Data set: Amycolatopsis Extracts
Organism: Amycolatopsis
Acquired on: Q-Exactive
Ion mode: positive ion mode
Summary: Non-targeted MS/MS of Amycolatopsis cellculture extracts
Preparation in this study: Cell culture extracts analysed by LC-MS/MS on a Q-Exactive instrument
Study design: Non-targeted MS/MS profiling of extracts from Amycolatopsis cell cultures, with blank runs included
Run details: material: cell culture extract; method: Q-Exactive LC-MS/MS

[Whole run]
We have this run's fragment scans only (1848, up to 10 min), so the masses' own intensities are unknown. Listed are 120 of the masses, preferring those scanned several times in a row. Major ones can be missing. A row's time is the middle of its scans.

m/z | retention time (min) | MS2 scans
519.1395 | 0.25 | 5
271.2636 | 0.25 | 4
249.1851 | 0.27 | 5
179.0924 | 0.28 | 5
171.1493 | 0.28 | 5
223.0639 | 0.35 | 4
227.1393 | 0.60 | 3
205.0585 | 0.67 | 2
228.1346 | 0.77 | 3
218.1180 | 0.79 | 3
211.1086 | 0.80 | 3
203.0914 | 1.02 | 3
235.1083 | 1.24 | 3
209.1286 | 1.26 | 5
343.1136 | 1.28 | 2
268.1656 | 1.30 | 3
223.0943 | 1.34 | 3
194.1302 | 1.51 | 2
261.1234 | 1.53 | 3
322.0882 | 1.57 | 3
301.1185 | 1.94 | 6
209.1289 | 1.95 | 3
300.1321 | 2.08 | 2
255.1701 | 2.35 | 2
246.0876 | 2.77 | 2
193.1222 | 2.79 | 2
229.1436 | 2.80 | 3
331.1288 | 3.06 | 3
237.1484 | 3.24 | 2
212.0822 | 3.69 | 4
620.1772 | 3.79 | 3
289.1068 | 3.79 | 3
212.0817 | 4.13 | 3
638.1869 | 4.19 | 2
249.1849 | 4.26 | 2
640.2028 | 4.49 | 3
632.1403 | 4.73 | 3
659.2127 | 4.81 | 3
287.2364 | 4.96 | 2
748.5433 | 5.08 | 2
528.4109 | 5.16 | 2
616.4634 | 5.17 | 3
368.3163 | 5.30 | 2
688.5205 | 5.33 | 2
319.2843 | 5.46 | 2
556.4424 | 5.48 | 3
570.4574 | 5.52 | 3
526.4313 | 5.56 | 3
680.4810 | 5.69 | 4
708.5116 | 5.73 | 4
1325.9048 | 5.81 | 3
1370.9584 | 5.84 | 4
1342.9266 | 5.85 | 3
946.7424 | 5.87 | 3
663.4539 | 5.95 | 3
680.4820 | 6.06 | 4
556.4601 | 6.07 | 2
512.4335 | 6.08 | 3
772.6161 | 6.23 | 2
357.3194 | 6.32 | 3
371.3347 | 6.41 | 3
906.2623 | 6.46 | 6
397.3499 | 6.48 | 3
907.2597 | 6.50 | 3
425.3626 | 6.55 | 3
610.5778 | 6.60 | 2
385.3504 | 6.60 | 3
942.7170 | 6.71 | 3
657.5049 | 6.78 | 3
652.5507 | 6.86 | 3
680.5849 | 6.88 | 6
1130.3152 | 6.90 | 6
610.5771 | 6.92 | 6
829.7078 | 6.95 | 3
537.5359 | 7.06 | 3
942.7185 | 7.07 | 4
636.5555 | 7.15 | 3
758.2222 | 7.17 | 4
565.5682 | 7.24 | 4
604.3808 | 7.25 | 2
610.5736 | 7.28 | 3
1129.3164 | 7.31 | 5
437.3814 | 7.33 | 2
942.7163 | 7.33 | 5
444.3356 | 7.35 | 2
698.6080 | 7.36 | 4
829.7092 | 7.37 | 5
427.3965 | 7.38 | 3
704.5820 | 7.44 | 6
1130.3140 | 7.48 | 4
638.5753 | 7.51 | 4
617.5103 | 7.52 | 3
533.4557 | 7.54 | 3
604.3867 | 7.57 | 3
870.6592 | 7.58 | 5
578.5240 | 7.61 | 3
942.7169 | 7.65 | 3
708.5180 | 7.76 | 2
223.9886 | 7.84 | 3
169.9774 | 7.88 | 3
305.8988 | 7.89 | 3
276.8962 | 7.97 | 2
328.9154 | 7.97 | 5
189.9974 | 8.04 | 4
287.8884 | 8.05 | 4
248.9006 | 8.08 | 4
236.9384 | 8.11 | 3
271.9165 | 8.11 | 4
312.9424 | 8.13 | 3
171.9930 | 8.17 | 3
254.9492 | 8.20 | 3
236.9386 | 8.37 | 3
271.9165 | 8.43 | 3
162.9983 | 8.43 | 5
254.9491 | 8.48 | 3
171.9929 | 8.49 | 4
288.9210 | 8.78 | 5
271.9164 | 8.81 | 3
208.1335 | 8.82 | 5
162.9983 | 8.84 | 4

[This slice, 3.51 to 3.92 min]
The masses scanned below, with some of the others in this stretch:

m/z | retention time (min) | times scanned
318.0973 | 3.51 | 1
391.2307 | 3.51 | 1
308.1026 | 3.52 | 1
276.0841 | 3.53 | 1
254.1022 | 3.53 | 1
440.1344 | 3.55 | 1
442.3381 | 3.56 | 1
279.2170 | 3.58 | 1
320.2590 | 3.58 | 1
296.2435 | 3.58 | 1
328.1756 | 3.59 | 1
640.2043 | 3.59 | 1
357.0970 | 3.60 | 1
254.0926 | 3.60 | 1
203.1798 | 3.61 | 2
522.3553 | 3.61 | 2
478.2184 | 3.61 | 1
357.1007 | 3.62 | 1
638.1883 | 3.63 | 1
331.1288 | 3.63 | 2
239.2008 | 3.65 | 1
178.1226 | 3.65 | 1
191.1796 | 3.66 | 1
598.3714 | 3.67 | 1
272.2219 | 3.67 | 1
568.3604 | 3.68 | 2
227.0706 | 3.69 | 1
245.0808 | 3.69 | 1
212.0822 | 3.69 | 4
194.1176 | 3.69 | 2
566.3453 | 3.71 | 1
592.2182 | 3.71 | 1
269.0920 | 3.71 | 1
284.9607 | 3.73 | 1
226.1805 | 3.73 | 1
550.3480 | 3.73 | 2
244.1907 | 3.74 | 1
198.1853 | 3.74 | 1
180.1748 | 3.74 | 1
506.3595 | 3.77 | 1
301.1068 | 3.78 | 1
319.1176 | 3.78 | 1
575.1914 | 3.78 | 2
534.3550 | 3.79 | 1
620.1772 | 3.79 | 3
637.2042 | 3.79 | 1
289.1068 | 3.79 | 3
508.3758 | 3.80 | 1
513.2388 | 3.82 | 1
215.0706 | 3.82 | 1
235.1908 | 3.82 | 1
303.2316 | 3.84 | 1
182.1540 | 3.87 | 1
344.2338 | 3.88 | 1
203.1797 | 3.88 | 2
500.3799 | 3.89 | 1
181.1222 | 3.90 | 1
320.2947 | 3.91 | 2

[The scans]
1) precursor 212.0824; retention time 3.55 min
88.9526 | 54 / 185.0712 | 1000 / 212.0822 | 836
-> Ion C12H10N3O+, likely [M+H]+ of C12H9N3O; structure open.
Peaks:
  m/z 185.0712 C11H9N2O+ loss of HCN
  m/z 212.0822 C12H10N3O+ (precursor)
Structure candidates for C12H9N3O [M+H]+, most likely first:
  9H-pyrido[3,4-b]indole-3-carboxamide, NC(=O)c1cc2c(cn1)[nH]c1ccccc12 0.18
  9H-Pyrido[3,4-b]indole-1-carboxamide, NC(=O)c1nccc2c1[nH]c1ccccc12 0.17
  something else 0.65

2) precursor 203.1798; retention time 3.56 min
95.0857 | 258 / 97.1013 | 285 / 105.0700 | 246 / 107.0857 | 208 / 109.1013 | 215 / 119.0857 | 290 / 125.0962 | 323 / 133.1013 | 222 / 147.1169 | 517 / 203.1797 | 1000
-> Composition C15H23+; not identified further.
Peaks:
  m/z 95.0857 C7H11+
  m/z 97.1013 C7H13+
  m/z 105.0700 C8H9+ loss of C7H14
  m/z 107.0857 C8H11+ loss of C7H12
  m/z 109.1013 C8H13+ loss of C7H10
  m/z 119.0857 C9H11+ loss of C6H12
  m/z 133.1013 C10H13+ loss of C5H10
  m/z 147.1169 C11H15+ loss of C4H8
  m/z 203.1797 C15H23+ (precursor)

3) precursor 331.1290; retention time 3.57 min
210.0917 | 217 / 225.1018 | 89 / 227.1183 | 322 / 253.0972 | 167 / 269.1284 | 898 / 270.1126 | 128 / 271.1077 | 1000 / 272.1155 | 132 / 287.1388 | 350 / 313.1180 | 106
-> Ion C17H19N2O5+, likely [M+H]+ of C17H18N2O5; structure open.
Peaks:
  m/z 210.0917 C14H12NO+
  m/z 225.1018 C14H13N2O+
  m/z 227.1183 C14H15N2O+
  m/z 253.0972 C15H13N2O2+ loss of C2H6O3
  m/z 269.1284 C16H17N2O2+ loss of CH2O3
  m/z 270.1126 C16H16NO3+ loss of CH3NO2
  m/z 271.1077 C15H15N2O3+ loss of C2H4O2
  m/z 272.1155 C15H16N2O3+•
  m/z 287.1388 C16H19N2O3+ loss of CO2
  m/z 313.1180 C17H17N2O4+ loss of H2O

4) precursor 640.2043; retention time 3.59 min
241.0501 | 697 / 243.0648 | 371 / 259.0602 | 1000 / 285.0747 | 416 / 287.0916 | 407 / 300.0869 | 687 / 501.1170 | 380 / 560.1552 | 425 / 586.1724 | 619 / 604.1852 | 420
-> Mass differences fit 2 H2O to 604.1852, 3 H2O to 586.1724. Tentative formulas, best first: C32H34NO13+ 0.18. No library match.

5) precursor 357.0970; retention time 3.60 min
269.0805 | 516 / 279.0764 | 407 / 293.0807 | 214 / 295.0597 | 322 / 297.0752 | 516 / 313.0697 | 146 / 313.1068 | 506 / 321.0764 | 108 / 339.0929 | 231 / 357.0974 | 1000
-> Ion C19H17O7+, likely [M+H]+ of C19H16O7; structure open.
Peaks:
  m/z 269.0805 C16H13O4+ loss of C3H4O3
  m/z 293.0807 C18H13O4+ loss of CH2O2 + H2O
  m/z 295.0597 C17H11O5+ loss of C2H6O2
  m/z 297.0752 C17H13O5+ loss of C2H4O2
  m/z 313.0697 C17H13O6+ loss of C2H4O
  m/z 313.1068 C18H17O5+ loss of CO2
  m/z 321.0764 C19H13O5+ loss of 2 H2O
  m/z 357.0974 C19H17O7+ (precursor)

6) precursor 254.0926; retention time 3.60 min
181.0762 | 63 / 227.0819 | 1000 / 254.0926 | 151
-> Ion C14H12N3O2+, likely [M+H]+ of C14H11N3O2; structure open.
Peaks:
  m/z 181.0762 C12H9N2+ loss of C2H3NO2
  m/z 227.0819 C13H11N2O2+ loss of HCN
  m/z 254.0926 C14H12N3O2+ (precursor)
Structure candidates for C14H11N3O2 [M+H]+, most likely first:
  Stellarine A, CC(=O)c1nc(C(N)=O)cc2c1[nH]c1ccccc12 0.48
  something else 0.52

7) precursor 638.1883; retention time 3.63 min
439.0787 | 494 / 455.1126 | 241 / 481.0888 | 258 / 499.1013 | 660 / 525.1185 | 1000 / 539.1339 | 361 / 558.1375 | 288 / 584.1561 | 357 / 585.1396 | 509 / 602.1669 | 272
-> Ion formula probably C32H32NO13+.
Peaks:
  m/z 455.1126 C27H19O7+
  m/z 481.0888 C20H19NO13+•
  m/z 525.1185 C30H21O9+
  m/z 539.1339 C31H23O9+
  m/z 584.1561 C32H26NO10+ loss of 3 H2O
  m/z 585.1396 C32H25O11+ loss of 2 H2O + NH3
  m/z 602.1669 C32H28NO11+ loss of 2 H2O

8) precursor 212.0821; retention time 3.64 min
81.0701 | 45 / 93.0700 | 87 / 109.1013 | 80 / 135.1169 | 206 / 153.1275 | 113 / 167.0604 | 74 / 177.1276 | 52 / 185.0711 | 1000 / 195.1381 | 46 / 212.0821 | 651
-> Ion C12H10N3O+, likely [M+H]+ of C12H9N3O; structure open. This scan alone may not settle the call.
Peaks:
  m/z 167.0604 C11H7N2+ loss of CH3NO
  m/z 185.0711 C11H9N2O+ loss of HCN
  m/z 212.0821 C12H10N3O+ (precursor)
Structure candidates for C12H9N3O [M+H]+, most likely first:
  9H-Pyrido[3,4-b]indole-1-carboxamide, NC(=O)c1nccc2c1[nH]c1ccccc12 0.23
  9H-pyrido[3,4-b]indole-3-carboxamide, NC(=O)c1cc2c(cn1)[nH]c1ccccc12 0.11
  something else 0.66

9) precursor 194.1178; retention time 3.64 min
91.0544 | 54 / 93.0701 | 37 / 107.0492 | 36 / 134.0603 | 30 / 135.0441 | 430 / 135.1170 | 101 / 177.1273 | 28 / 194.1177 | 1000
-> Composition C11H16NO2+; not identified further. Class: Benzene and substituted derivatives.
Peaks:
  m/z 91.0544 C7H7+
  m/z 93.0701 C7H9+
  m/z 107.0492 C7H7O+ loss of C4H9NO
  m/z 134.0603 C8H8NO+ loss of C3H8O
  m/z 135.0441 C8H7O2+ loss of C3H9N
  m/z 135.1170 C10H15+ loss of CHNO2
  m/z 194.1177 C11H16NO2+ (precursor)

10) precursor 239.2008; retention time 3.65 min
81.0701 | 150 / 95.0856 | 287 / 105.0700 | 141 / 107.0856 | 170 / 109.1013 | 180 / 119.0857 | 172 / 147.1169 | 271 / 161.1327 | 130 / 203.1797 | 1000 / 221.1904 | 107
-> Ion C15H27O2+, likely [M+H]+ of C15H26O2; structure open.
Peaks:
  m/z 81.0701 C6H9+
  m/z 95.0856 C7H11+
  m/z 105.0700 C8H9+
  m/z 107.0856 C8H11+
  m/z 109.1013 C8H13+
  m/z 119.0857 C9H11+
  m/z 161.1327 C12H17+
  m/z 203.1797 C15H23+ loss of 2 H2O
  m/z 221.1904 C15H25O+ loss of H2O

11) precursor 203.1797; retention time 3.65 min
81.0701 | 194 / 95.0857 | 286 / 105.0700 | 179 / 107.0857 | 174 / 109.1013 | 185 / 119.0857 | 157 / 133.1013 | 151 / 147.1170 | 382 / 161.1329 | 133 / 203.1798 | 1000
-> Comes out with scan 10, and together they fit one molecule, C15H26O2, as [M+H]+ there and [M+H-2H2O]+ here. That would make the ion C15H23+.
Peaks:
  m/z 81.0701 C6H9+
  m/z 95.0857 C7H11+
  m/z 105.0700 C8H9+ loss of C7H14
  m/z 107.0857 C8H11+ loss of C7H12
  m/z 109.1013 C8H13+ loss of C7H10
  m/z 119.0857 C9H11+ loss of C6H12
  m/z 133.1013 C10H13+ loss of C5H10
  m/z 147.1170 C11H15+ loss of C4H8
  m/z 161.1329 C12H17+ loss of C3H6
  m/z 203.1798 C15H23+ (precursor)

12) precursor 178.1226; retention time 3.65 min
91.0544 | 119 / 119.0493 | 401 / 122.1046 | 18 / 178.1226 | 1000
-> Composition C11H16NO+; not identified further.
Peaks:
  m/z 91.0544 C7H7+ loss of C4H9NO
  m/z 119.0493 C8H7O+ loss of C3H9N
  m/z 178.1226 C11H16NO+ (precursor)
Structure candidates for C11H16NO [M]+, most likely first:
  trimethyl(phenacyl)azanium, C[N+](C)(C)CC(=O)c1ccccc1 0.31
  something else 0.69

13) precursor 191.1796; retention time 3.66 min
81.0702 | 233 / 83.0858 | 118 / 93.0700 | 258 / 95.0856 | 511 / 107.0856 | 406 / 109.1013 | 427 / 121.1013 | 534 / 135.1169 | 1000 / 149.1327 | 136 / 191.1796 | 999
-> Composition C14H23+; not identified further.
Peaks:
  m/z 81.0702 C6H9+
  m/z 83.0858 C6H11+
  m/z 93.0700 C7H9+ loss of C7H14
  m/z 95.0856 C7H11+ loss of C7H12
  m/z 107.0856 C8H11+ loss of C6H12
  m/z 109.1013 C8H13+ loss of C6H10
  m/z 121.1013 C9H13+ loss of C5H10
  m/z 135.1169 C10H15+ loss of C4H8
  m/z 149.1327 C11H17+ loss of C3H6
  m/z 191.1796 C14H23+ (precursor)

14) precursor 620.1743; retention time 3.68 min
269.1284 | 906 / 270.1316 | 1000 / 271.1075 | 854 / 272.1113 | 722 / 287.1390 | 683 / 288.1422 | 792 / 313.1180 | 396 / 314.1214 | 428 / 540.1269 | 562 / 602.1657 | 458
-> Ion formula probably C32H30NO12+. This scan alone may not settle the call.

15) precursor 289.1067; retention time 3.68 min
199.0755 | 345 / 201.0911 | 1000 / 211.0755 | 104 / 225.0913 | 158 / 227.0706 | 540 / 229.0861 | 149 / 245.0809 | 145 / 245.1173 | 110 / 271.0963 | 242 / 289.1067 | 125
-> Composition C16H17O5+; not identified further.
Peaks:
  m/z 199.0755 C13H11O2+ loss of C3H6O3
  m/z 201.0911 C13H13O2+ loss of C3H4O3
  m/z 211.0755 C14H11O2+ loss of C2H6O3
  m/z 225.0913 C15H13O2+ loss of CH2O2 + H2O
  m/z 227.0706 C14H11O3+ loss of C2H6O2
  m/z 229.0861 C14H13O3+ loss of C2H4O2
  m/z 245.0809 C14H13O4+ loss of C2H4O
  m/z 245.1173 C15H17O3+ loss of CO2
  m/z 271.0963 C16H15O4+ loss of H2O
  m/z 289.1067 C16H17O5+ (precursor)
Structure candidates for C16H16O5 [M+H]+, most likely first:
  5-Deoxodihydrokalafungin, CC1OC(CC(=O)O)CC2=C1C(=O)c1c(O)cccc1C2 0.18
  something else 0.82

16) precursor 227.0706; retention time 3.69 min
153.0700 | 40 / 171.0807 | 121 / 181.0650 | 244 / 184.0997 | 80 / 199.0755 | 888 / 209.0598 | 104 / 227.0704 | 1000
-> Level 3: related to the [M+H]+ ion of 1-Hydroxyanthraquinone, O=C1c2ccccc2C(=O)c2c(O)cccc21, with +H2 (+2.0157 Da). Likely C14H10O3, observed as [M+H]+. Suggests two more hydrogens (a reduced form). The formula is firmer than the structure.
Peaks:
  m/z 153.0700 C12H9+ loss of C2H2O3
  m/z 171.0807 C12H11O+ loss of C2O2
  m/z 181.0650 C13H9O+ loss of CH2O2
  m/z 199.0755 C13H11O2+ loss of CO
  m/z 209.0598 C14H9O2+ loss of H2O
  m/z 227.0704 C14H11O3+ (precursor)

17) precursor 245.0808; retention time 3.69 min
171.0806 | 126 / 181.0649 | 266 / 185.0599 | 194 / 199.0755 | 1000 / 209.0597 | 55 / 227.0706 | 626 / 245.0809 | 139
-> Ion C14H13O4+, likely [M+H]+ of C14H12O4; structure open.
Peaks:
  m/z 171.0806 C12H11O+ loss of C2H2O3
  m/z 181.0649 C13H9O+ loss of CH2O2 + H2O
  m/z 185.0599 C12H9O2+ loss of C2H4O2
  m/z 199.0755 C13H11O2+ loss of CH2O2
  m/z 209.0597 C14H9O2+ loss of 2 H2O
  m/z 227.0706 C14H11O3+ loss of H2O
  m/z 245.0809 C14H13O4+ (precursor)

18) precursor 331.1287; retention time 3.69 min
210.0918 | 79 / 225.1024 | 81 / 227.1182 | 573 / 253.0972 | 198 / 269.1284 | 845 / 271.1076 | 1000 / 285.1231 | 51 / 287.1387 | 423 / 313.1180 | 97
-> Composition C17H19N2O5+; not identified further.
Peaks:
  m/z 210.0918 C14H12NO+
  m/z 225.1024 C14H13N2O+
  m/z 227.1182 C14H15N2O+
  m/z 253.0972 C15H13N2O2+ loss of C2H6O3
  m/z 269.1284 C16H17N2O2+ loss of CH2O3
  m/z 271.1076 C15H15N2O3+ loss of C2H4O2
  m/z 285.1231 C16H17N2O3+ loss of CH2O2
  m/z 287.1387 C16H19N2O3+ loss of CO2
  m/z 313.1180 C17H17N2O4+ loss of H2O

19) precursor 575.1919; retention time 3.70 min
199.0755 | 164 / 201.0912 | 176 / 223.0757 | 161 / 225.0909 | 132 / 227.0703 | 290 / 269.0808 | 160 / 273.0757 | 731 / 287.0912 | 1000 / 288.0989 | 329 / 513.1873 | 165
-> Ion formula probably C32H31O10+.
Peaks:
  m/z 199.0755 C13H11O2+
  m/z 201.0912 C13H13O2+
  m/z 223.0757 C15H11O2+
  m/z 225.0909 C15H13O2+
  m/z 227.0703 C14H11O3+
  m/z 269.0808 C16H13O4+
  m/z 273.0757 C15H13O5+
  m/z 287.0912 C16H15O5+
  m/z 288.0989 C16H16O5+•

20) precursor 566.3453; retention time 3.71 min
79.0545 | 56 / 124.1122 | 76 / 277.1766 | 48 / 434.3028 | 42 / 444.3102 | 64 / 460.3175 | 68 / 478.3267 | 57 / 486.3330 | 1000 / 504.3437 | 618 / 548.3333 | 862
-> Mass differences fit H2O to 548.3333. Tentative formulas, best first: C27H53NO9P+ 0.64; C29H48N3O8+ 0.22; C32H49NNaO6+ 0.12. If right, neutral C27H52NO9P, [M+H]+. Under C27H53NO9P+: peaks explained: 548.3333 C27H51NO8P+, 504.3437 C26H51NO6P+, 486.3330 C26H49NO5P+, 478.3267 C24H49NO6P+, 460.3175 C24H47NO5P+, 444.3102 C20H47NO7P+, 434.3028 C22H45NO5P+, 124.1122 C8H14N+, 79.0545 C6H7+. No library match.

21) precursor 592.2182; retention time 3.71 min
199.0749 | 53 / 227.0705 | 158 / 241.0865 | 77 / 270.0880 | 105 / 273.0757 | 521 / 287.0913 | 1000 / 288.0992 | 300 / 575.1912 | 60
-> Ion formula probably C32H34NO10+.
Peaks:
  m/z 199.0749 C13H11O2+
  m/z 227.0705 C14H11O3+
  m/z 241.0865 C15H13O3+
  m/z 270.0880 C16H14O4+•
  m/z 273.0757 C15H13O5+
  m/z 287.0913 C16H15O5+
  m/z 288.0992 C16H16O5+•
  m/z 575.1912 C32H31O10+ loss of NH3

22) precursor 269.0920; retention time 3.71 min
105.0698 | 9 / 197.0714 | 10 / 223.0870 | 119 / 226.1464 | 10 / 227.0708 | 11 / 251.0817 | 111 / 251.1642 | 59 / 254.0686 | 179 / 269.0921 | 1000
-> Ion C15H13N2O3+, likely [M+H]+ of C15H12N2O3; structure open.
Peaks:
  m/z 105.0698 C8H9+
  m/z 197.0714 C12H9N2O+ loss of C3H4O2
  m/z 223.0870 C14H11N2O+ loss of CH2O2
  m/z 227.0708 C14H11O3+ loss of CH2N2
  m/z 251.0817 C15H11N2O2+ loss of H2O
  m/z 254.0686 C14H10N2O3+•
  m/z 269.0921 C15H13N2O3+ (precursor)
Structure candidates for C15H12N2O3 [M+H]+, most likely first:
  Disperse Red 11, COc1cc(N)c2c(c1N)C(=O)c1ccccc1C2=O 0.32
  9-methoxy-6-methylphenazine-1-carboxylic acid, COc1ccc(C)c2nc3cccc(C(=O)O)c3nc12 0.12
  3-(7-methoxy-9H-pyrido[3,4-b]indol-1-yl)prop-2-enoic acid, COc1ccc2c(c1)[nH]c1c(C=CC(=O)O)nccc12 0.09
  Saphenic acid, CC(O)c1cccc2nc3c(C(=O)O)cccc3nc12 0.07
  1-amino-4-hydroxy-2-(methylamino)anthracene-9,10-dione, CNc1cc(O)c2c(c1N)C(=O)c1ccccc1C2=O 0.05
  something else 0.35

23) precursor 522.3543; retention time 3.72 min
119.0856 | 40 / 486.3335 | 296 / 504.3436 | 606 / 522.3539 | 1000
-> Ion C28H48N3O6+, likely [M+H]+ of C28H47N3O6; structure open. This scan alone may not settle the call.
Peaks:
  m/z 119.0856 C9H11+
  m/z 486.3335 C28H44N3O4+ loss of 2 H2O
  m/z 504.3436 C28H46N3O5+ loss of H2O
  m/z 522.3539 C28H48N3O6+ (precursor)

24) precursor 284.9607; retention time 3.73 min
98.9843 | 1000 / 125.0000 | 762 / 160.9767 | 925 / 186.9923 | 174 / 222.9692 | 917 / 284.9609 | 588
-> [M+H]+ of Tris(2-chloroethyl) phosphate (C6H12Cl3O4P); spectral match. O=P(OCCCl)(OCCCl)OCCCl. (Organic phosphoric acids and derivatives)

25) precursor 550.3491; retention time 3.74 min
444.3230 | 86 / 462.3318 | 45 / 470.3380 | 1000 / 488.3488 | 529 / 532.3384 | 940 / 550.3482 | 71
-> Mass differences fit H2O to 532.3384. Tentative formulas, best first: C27H53NO8P+ 0.57; C29H48N3O7+ 0.40. If right, neutral C27H52NO8P, [M+H]+. Under C27H53NO8P+: peaks explained: 532.3384 C27H51NO7P+, 488.3488 C26H51NO5P+, 470.3380 C26H49NO4P+, 462.3318 C24H49NO5P+, 444.3230 C24H47NO4P+. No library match.

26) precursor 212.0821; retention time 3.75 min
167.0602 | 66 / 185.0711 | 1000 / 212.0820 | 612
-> Ion C12H10N3O+, likely [M+H]+ of C12H9N3O; structure open.
Peaks:
  m/z 167.0602 C11H7N2+ loss of CH3NO
  m/z 185.0711 C11H9N2O+ loss of HCN
  m/z 212.0820 C12H10N3O+ (precursor)
Structure candidates for C12H9N3O [M+H]+, most likely first:
  9H-pyrido[3,4-b]indole-3-carboxamide, NC(=O)c1cc2c(cn1)[nH]c1ccccc12 0.18
  9H-Pyrido[3,4-b]indole-1-carboxamide, NC(=O)c1nccc2c1[nH]c1ccccc12 0.17
  something else 0.65

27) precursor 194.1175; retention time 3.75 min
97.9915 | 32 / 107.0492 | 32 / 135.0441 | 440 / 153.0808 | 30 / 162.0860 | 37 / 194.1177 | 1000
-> Composition C11H16NO2+; not identified further.
Peaks:
  m/z 107.0492 C7H7O+ loss of C4H9NO
  m/z 135.0441 C8H7O2+ loss of C3H9N
  m/z 194.1177 C11H16NO2+ (precursor)

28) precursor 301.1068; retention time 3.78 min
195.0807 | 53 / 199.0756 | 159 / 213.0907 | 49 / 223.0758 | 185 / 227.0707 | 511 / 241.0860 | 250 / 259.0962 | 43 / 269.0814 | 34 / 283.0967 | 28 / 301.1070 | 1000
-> Composition C17H17O5+; not identified further.
Peaks:
  m/z 195.0807 C14H11O+
  m/z 199.0756 C13H11O2+
  m/z 213.0907 C14H13O2+ loss of C3H4O3
  m/z 223.0758 C15H11O2+ loss of C2H6O3
  m/z 227.0707 C14H11O3+ loss of C3H6O2
  m/z 241.0860 C15H13O3+ loss of C2H4O2
  m/z 259.0962 C15H15O4+ loss of C2H2O
  m/z 269.0814 C16H13O4+ loss of CH4O
  m/z 283.0967 C17H15O4+ loss of H2O
  m/z 301.1070 C17H17O5+ (precursor)

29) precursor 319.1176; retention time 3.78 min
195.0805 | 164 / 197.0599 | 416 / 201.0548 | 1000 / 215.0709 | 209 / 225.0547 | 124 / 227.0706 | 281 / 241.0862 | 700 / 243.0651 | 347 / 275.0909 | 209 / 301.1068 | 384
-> Ion C17H19O6+, likely [M+H]+ of C17H18O6; structure open.
Peaks:
  m/z 195.0805 C14H11O+
  m/z 197.0599 C13H9O2+
  m/z 201.0548 C12H9O3+
  m/z 215.0709 C13H11O3+
  m/z 225.0547 C14H9O3+
  m/z 227.0706 C14H11O3+ loss of C3H8O3
  m/z 241.0862 C15H13O3+ loss of C2H6O3
  m/z 243.0651 C14H11O4+ loss of C3H8O2
  m/z 275.0909 C15H15O5+ loss of C2H4O
  m/z 301.1068 C17H17O5+ loss of H2O

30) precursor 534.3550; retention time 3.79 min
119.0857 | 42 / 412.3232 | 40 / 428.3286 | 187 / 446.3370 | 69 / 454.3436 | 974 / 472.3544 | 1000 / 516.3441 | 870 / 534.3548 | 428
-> Ion C29H48N3O6+, likely [M+H]+ of C29H47N3O6; structure open.
Peaks:
  m/z 119.0857 C9H11+
  m/z 412.3232 C27H42NO2+
  m/z 428.3286 C26H42N3O2+
  m/z 446.3370 C26H44N3O3+ loss of C3H4O3
  m/z 454.3436 C28H44N3O2+ loss of CH4O4
  m/z 472.3544 C28H46N3O3+ loss of CH2O3
  m/z 516.3441 C29H46N3O5+ loss of H2O
  m/z 534.3548 C29H48N3O6+ (precursor)

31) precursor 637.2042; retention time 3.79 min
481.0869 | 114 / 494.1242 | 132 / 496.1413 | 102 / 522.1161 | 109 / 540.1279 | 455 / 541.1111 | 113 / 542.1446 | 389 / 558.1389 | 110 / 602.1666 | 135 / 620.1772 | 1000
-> Ion formula probably C32H33N2O12+. Another ion of the same compound would help confirm this.
Peaks:
  m/z 481.0869 C23H17N2O10+
  m/z 494.1242 C29H20NO7+
  m/z 496.1413 C29H22NO7+
  m/z 540.1279 C30H22NO9+
  m/z 542.1446 C30H24NO9+
  m/z 558.1389 C30H24NO10+
  m/z 602.1666 C32H28NO11+ loss of H2O + NH3
  m/z 620.1772 C32H30NO12+ loss of NH3

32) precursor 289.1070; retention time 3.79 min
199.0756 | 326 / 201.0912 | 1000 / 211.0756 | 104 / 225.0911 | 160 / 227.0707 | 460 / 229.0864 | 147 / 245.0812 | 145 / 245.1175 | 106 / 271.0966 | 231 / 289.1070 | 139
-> Composition C16H17O5+; not identified further.
Peaks:
  m/z 199.0756 C13H11O2+ loss of C3H6O3
  m/z 201.0912 C13H13O2+ loss of C3H4O3
  m/z 211.0756 C14H11O2+ loss of C2H6O3
  m/z 225.0911 C15H13O2+ loss of CH2O2 + H2O
  m/z 227.0707 C14H11O3+ loss of C2H6O2
  m/z 229.0864 C14H13O3+ loss of C2H4O2
  m/z 245.0812 C14H13O4+ loss of C2H4O
  m/z 245.1175 C15H17O3+ loss of CO2
  m/z 271.0966 C16H15O4+ loss of H2O
  m/z 289.1070 C16H17O5+ (precursor)
Structure candidates for C16H16O5 [M+H]+, most likely first:
  5-Deoxodihydrokalafungin, CC1OC(CC(=O)O)CC2=C1C(=O)c1c(O)cccc1C2 0.18
  something else 0.82

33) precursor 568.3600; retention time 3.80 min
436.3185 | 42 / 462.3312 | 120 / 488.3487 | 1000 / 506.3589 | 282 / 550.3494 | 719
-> Ion formula probably C29H50N3O8+.
Peaks:
  m/z 436.3185 C24H42N3O4+
  m/z 462.3312 C26H44N3O4+
  m/z 488.3487 C28H46N3O4+ loss of CH4O4
  m/z 506.3589 C28H48N3O5+ loss of CH2O3
  m/z 550.3494 C29H48N3O7+ loss of H2O

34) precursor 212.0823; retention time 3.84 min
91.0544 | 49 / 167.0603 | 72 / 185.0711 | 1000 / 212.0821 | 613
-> Ion C12H10N3O+, likely [M+H]+ of C12H9N3O; structure open.
Peaks:
  m/z 91.0544 C7H7+
  m/z 167.0603 C11H7N2+ loss of CH3NO
  m/z 185.0711 C11H9N2O+ loss of HCN
  m/z 212.0821 C12H10N3O+ (precursor)
Structure candidates for C12H9N3O [M+H]+, most likely first:
  9H-pyrido[3,4-b]indole-3-carboxamide, NC(=O)c1cc2c(cn1)[nH]c1ccccc12 0.18
  9H-Pyrido[3,4-b]indole-1-carboxamide, NC(=O)c1nccc2c1[nH]c1ccccc12 0.17
  something else 0.65

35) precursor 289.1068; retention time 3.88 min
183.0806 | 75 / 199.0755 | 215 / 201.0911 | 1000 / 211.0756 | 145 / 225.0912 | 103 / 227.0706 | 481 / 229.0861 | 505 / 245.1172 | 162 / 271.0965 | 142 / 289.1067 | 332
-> Composition C16H17O5+; not identified further.
Peaks:
  m/z 183.0806 C13H11O+
  m/z 199.0755 C13H11O2+ loss of C3H6O3
  m/z 201.0911 C13H13O2+ loss of C3H4O3
  m/z 211.0756 C14H11O2+ loss of C2H6O3
  m/z 225.0912 C15H13O2+ loss of CH2O2 + H2O
  m/z 227.0706 C14H11O3+ loss of C2H6O2
  m/z 229.0861 C14H13O3+ loss of C2H4O2
  m/z 245.1172 C15H17O3+ loss of CO2
  m/z 271.0965 C16H15O4+ loss of H2O
  m/z 289.1067 C16H17O5+ (precursor)
Structure candidates for C16H16O5 [M+H]+, most likely first:
  5-Deoxodihydrokalafungin, CC1OC(CC(=O)O)CC2=C1C(=O)c1c(O)cccc1C2 0.18
  something else 0.82

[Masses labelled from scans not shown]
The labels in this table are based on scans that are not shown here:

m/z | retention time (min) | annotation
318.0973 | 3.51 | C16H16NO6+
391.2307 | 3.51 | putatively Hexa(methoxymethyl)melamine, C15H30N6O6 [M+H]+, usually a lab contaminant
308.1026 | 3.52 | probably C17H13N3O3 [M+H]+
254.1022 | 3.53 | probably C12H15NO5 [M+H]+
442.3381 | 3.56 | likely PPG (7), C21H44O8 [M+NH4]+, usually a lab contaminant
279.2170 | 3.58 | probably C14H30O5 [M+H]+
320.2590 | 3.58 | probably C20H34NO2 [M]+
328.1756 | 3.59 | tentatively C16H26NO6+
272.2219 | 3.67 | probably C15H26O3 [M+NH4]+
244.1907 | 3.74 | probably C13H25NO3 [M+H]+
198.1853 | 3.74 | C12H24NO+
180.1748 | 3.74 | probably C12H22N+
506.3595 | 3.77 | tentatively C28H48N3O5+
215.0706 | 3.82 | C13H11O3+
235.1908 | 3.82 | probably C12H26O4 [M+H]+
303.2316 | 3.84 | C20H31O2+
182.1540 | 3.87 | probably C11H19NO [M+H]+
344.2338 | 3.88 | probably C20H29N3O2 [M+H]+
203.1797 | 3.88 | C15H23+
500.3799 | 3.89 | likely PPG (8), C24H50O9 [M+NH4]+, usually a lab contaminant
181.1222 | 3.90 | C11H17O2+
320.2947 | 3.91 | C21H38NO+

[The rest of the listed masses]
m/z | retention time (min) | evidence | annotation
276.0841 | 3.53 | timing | probably [M+Na]+ of the molecule that gives 254.1022 (C12H15NO5)
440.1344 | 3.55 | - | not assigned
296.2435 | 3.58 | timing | probably [M+NH4]+ of the molecule that gives 279.2170 (C14H30O5)
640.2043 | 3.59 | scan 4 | not assigned
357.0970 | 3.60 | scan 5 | probably C19H16O7 [M+H]+
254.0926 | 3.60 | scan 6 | probably C14H11N3O2 [M+H]+
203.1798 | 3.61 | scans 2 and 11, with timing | probably [M+H-2H2O]+ of the molecule that gives 239.2008 (C15H26O2)
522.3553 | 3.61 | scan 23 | probably C28H47N3O6 [M+H]+
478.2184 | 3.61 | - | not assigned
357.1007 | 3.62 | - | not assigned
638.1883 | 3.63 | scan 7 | tentatively C32H32NO13+
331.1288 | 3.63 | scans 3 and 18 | probably C17H18N2O5 [M+H]+
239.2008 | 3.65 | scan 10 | probably C15H26O2 [M+H]+
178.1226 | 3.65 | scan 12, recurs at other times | C11H16NO+ (perhaps background, or a peak's tail)
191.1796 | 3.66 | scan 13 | C14H23+
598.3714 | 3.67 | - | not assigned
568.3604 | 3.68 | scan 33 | tentatively C29H50N3O8+
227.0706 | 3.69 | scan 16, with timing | probably [M+H-H2O]+ of the molecule that gives 245.0808 (C14H12O4)
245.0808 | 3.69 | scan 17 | probably C14H12O4 [M+H]+
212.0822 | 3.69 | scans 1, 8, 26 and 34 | probably C12H9N3O [M+H]+
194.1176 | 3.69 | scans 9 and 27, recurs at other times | C11H16NO2+ (perhaps background, or a peak's tail)
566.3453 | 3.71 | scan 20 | not assigned
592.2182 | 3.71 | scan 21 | tentatively C32H34NO10+
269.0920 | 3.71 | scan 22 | probably C15H12N2O3 [M+H]+
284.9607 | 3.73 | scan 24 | putatively Tris(2-chloroethyl) phosphate, C6H12Cl3O4P [M+H]+, usually a lab contaminant
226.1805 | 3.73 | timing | probably [M+H-H2O]+ of the molecule that gives 244.1907 (C13H25NO3)
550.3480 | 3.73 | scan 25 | not assigned
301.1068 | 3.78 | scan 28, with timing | probably [M+H-H2O]+ of the molecule that gives 319.1176 (C17H18O6)
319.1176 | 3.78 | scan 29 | probably C17H18O6 [M+H]+
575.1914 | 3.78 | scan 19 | tentatively C32H31O10+
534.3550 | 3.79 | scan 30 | probably C29H47N3O6 [M+H]+
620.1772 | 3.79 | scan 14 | tentatively C32H30NO12+
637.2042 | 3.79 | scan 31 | tentatively C32H33N2O12+
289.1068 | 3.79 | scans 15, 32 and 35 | C16H17O5+
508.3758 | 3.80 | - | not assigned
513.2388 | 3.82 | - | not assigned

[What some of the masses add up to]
- At 3.53 min, 2 masses probably come from one molecule, C12H15NO5: 254.1022 [M+H]+ and 276.0841 [M+Na]+.
- At 3.58 min, 2 masses probably come from one molecule, C14H30O5: 279.2170 [M+H]+ and 296.2435 [M+NH4]+.
- At 3.65 min, 2 masses probably come from one molecule, C15H26O2: 239.2008 [M+H]+ and 203.1798 [M+H-2H2O]+.
- At 3.69 min, 2 masses probably come from one molecule, C14H12O4: 245.0808 [M+H]+ and 227.0706 [M+H-H2O]+.
- At 3.74 min, 2 masses probably come from one molecule, C13H25NO3: 244.1907 [M+H]+ and 226.1805 [M+H-H2O]+.
- At 3.78 min, 2 masses probably come from one molecule, C17H18O6: 319.1176 [M+H]+ and 301.1068 [M+H-H2O]+.